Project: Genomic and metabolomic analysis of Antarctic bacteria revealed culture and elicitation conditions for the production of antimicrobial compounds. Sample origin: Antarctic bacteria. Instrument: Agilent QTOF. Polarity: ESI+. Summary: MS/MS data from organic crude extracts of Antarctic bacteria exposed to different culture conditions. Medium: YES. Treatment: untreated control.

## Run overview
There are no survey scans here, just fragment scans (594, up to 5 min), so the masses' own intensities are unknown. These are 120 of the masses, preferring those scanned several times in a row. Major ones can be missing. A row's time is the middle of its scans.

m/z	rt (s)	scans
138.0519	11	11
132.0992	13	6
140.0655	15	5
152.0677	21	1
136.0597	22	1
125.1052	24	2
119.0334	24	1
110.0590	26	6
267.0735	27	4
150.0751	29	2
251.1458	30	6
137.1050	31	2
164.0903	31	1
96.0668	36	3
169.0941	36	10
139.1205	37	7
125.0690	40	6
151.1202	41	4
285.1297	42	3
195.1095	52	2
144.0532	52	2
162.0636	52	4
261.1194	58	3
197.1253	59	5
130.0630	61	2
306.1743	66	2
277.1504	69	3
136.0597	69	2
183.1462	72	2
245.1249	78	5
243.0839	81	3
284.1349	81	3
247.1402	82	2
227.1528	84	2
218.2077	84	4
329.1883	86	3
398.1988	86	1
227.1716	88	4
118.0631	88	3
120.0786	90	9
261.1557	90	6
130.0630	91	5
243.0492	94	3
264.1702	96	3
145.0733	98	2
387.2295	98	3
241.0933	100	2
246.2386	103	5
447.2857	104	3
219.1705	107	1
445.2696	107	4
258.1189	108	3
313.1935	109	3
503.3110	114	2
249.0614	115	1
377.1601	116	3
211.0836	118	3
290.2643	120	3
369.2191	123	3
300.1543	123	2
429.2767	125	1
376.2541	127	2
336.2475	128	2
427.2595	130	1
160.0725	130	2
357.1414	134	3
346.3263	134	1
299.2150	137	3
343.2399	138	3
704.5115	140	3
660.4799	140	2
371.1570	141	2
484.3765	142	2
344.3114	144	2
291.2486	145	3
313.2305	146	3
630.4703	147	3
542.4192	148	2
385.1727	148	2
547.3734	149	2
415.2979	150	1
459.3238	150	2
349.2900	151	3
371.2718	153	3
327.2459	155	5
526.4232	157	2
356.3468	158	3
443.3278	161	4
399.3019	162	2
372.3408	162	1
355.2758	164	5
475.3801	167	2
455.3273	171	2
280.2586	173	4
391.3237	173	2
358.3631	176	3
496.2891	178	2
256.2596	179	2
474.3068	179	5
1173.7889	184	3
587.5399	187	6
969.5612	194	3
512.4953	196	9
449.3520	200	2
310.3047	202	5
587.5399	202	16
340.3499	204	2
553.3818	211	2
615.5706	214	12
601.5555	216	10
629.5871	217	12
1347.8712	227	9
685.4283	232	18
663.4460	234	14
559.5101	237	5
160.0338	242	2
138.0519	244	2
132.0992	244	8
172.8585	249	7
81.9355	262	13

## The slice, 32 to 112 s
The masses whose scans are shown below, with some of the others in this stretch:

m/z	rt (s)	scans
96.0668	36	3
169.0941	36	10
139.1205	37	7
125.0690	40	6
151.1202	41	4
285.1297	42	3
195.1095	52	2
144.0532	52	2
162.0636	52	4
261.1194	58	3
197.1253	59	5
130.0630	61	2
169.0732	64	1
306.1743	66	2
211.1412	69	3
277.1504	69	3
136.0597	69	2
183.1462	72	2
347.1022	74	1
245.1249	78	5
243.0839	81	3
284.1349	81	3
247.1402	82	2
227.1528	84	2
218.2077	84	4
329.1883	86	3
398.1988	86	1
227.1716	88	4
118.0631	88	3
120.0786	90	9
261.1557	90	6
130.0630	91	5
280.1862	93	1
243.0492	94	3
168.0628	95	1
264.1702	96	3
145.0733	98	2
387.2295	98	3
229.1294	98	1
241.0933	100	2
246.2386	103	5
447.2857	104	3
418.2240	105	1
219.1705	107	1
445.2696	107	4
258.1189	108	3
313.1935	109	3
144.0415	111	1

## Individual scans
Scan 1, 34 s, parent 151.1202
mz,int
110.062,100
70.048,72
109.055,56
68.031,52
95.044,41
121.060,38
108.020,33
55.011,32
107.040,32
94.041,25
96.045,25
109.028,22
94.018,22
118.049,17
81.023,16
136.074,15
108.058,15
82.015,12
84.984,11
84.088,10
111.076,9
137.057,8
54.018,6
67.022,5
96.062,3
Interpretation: Unknown.

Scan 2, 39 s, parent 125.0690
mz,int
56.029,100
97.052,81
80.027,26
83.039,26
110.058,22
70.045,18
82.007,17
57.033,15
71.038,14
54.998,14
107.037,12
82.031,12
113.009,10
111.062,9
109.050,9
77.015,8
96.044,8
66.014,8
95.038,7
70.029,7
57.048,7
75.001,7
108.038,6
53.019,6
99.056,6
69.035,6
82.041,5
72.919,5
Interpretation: Precursor loses 3 H2O to 71.038.

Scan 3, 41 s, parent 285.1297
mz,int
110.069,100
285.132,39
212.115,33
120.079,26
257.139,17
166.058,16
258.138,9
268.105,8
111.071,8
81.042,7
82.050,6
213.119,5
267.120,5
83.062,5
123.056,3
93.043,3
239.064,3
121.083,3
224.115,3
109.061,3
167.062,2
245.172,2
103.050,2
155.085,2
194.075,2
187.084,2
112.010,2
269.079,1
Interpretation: No annotation.

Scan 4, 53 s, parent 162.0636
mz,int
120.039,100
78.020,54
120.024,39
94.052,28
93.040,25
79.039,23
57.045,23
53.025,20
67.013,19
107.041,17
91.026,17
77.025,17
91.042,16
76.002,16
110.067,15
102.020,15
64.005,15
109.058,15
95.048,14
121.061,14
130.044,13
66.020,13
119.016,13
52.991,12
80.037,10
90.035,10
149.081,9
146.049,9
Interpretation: Low-mass fragments fit 57.045 C2H5N2+.

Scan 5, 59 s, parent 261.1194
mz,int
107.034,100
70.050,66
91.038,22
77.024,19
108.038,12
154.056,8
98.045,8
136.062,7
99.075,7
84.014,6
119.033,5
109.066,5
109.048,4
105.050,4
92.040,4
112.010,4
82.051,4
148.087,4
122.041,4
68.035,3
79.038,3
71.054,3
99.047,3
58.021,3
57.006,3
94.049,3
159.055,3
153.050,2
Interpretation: Ion formula probably C14H17N2O3+. A better scan would help confirm this. Much of the strong signal is not assigned to this ion.

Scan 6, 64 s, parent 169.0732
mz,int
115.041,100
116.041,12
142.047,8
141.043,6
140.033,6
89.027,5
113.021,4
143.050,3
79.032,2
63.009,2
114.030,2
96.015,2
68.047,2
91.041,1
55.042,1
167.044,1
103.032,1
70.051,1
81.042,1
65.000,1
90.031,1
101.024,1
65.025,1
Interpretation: [M+Na]+ of C9H10N2; best candidate, uncertain: Dimethylbenzimidazole, Cc1cc2nc[nH]c2cc1C. Class: Benzimidazoles. This ion alone may not settle the call.
Peak assignments:
- 141.043 C7H6N2Na+ (loss of C2H4)

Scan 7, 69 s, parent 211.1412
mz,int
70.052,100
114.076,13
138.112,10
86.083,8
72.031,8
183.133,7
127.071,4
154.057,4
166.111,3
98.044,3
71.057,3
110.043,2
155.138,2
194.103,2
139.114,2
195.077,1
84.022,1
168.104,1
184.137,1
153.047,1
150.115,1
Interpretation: Ion C11H19N2O2+, likely [M+H]+ of C11H18N2O2; structure open. A better scan would help confirm this.

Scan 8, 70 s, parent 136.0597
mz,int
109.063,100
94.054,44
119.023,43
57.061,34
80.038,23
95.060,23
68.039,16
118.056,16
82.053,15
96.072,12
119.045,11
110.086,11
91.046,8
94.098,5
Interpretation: Ion formula probably C5H6N5+. A better scan would help confirm this.

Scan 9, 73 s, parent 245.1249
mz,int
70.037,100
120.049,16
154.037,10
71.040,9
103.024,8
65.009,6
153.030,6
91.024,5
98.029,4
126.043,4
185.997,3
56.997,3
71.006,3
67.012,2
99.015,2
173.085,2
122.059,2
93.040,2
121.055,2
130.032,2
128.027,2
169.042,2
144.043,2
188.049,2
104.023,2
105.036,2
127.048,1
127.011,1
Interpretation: Ion formula probably C14H17N2O2+. A better scan would help confirm this. Much of the strong signal is not assigned to this ion.

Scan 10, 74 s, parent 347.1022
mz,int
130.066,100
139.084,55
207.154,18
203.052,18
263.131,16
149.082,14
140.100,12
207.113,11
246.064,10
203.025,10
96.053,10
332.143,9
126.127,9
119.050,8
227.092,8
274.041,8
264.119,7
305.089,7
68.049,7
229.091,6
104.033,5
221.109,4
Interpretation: Ion formula probably C20H16ClN4+. A better scan would help confirm this.
Peak assignments:
- 68.049 C4H6N+
- 130.066 C9H8N+
- 221.109 C15H13N2+
- 263.131 C16H15N4+ (loss of C4HCl)
- 274.041 C18H9ClN+ (loss of C2H7N3)

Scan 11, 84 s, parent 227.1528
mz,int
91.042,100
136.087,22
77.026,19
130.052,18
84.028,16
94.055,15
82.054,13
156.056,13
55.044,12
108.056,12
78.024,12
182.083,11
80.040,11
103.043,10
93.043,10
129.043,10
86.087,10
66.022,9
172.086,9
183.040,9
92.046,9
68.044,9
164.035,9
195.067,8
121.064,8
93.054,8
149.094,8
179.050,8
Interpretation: Tentative formulas, best first: C15H19N2+ 0.41.

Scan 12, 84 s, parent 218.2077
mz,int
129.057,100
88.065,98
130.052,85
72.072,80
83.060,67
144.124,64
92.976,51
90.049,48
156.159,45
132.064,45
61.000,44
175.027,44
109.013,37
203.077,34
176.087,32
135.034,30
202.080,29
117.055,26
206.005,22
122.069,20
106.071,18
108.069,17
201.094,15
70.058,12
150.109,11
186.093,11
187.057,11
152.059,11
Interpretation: Unassigned.

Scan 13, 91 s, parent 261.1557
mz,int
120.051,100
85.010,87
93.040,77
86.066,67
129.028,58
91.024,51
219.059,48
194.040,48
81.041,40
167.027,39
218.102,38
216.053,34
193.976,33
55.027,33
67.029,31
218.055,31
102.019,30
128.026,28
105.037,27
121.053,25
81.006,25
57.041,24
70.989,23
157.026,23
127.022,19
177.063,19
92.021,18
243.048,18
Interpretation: Low-mass fragments fit 102.019 C3H4NO3+, 67.029 C3H3N2+.

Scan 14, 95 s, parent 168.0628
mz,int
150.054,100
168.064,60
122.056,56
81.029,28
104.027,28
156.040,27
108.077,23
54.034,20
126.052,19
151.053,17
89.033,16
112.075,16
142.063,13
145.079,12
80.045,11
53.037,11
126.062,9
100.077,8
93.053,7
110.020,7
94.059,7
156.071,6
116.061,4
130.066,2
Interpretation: Ion formula probably C6H11NNaO3+. A better scan would help confirm this.

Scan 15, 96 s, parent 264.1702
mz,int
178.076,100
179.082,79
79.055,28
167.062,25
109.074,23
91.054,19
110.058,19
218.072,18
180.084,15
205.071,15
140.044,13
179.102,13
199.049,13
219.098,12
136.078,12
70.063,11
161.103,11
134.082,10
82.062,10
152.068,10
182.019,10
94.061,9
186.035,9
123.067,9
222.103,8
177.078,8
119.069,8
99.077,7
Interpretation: Low-mass fragments fit 91.054 C7H7+, 79.055 C6H7+, 70.063 C4H8N+. Commonly read as 91.054 (benzyl or tropylium), though other structures fit. Tentative formulas, best first: C12H27NO3P+ 0.17.

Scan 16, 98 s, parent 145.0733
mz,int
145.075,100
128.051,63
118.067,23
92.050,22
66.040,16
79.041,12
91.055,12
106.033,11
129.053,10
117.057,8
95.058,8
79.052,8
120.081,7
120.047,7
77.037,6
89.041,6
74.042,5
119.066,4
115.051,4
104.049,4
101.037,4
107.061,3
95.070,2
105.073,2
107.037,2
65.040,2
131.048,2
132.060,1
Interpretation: Low-mass fragments fit 91.055 C7H7+. Commonly read as 91.055 (benzyl or tropylium), though other structures fit.

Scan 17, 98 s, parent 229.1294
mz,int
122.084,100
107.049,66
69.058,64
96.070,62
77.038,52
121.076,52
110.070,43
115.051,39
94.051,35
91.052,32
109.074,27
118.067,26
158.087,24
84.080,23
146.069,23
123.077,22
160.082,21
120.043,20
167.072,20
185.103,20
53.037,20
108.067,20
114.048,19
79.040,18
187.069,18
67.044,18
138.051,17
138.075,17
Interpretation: Low-mass fragments fit 84.080 C5H10N+. Commonly read as 84.080 (lysine or pipecolate immonium), though other structures fit.

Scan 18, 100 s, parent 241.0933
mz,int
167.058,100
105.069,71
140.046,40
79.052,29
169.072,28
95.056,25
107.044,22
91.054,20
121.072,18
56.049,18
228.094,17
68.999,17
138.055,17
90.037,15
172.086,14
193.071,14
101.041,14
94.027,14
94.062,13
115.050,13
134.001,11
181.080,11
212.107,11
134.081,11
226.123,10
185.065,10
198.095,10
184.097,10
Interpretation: Low-mass fragments fit 56.049 C3H6N+.

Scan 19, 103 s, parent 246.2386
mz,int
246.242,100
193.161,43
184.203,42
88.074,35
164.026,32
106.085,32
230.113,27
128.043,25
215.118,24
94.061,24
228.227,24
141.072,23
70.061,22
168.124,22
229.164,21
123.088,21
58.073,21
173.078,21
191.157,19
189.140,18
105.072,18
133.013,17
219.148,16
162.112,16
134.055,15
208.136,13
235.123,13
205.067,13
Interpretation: Precursor loses H2O to 228.227. Low-mass fragments fit 106.085 C4H12NO2+.

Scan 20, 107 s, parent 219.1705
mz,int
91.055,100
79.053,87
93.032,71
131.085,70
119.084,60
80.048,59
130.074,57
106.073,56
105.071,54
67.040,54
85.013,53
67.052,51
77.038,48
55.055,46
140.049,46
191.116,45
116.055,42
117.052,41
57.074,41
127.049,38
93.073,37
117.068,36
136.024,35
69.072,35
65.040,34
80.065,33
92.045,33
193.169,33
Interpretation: Low-mass fragments fit 55.055 C4H7+.

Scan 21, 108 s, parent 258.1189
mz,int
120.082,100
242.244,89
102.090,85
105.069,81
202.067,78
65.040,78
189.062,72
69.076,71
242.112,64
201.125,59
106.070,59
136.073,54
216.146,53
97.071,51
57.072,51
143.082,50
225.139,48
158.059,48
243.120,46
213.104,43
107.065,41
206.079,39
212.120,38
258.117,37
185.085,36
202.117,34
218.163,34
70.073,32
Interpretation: Low-mass fragments fit 65.040 C5H5+.

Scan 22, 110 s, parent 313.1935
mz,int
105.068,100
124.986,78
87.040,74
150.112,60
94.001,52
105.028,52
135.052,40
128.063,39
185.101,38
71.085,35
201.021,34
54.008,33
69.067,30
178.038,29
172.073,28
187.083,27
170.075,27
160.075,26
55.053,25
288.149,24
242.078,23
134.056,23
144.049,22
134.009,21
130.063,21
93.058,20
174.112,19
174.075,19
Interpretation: Low-mass fragments fit 150.112 C6H16NO3+, 71.085 C5H11+, 55.053 C4H7+.

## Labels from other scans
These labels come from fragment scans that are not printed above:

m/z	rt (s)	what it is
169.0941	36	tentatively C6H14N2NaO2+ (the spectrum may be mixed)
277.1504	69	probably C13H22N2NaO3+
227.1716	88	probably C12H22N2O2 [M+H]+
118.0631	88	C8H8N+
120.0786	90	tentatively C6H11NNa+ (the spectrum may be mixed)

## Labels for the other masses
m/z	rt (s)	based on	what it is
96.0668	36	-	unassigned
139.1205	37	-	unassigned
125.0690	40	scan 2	unassigned
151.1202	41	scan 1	unassigned
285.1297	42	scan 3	unassigned
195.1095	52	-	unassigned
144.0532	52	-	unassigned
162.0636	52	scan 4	unassigned
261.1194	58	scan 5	tentatively C14H17N2O3+ (the spectrum may be mixed)
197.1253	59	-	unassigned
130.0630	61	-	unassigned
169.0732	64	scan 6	tentatively Dimethylbenzimidazole, C9H10N2 [M+Na]+
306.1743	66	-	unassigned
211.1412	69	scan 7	probably C11H18N2O2 [M+H]+
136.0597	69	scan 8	tentatively C5H6N5+
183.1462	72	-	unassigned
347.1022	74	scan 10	tentatively C20H16ClN4+
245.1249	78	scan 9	tentatively C14H17N2O2+ (the spectrum may be mixed)
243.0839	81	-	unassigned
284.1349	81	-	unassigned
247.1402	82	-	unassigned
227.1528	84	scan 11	unassigned
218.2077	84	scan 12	unassigned
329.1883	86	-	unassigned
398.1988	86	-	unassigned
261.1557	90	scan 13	unassigned
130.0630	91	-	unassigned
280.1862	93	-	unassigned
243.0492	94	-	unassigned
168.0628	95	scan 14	tentatively C6H11NNaO3+
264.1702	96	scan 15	unassigned
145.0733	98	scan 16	unassigned
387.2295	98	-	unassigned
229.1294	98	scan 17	unassigned
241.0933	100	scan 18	unassigned
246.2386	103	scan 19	unassigned
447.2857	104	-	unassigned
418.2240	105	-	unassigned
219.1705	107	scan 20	unassigned
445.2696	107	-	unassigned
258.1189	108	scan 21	unassigned
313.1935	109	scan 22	unassigned
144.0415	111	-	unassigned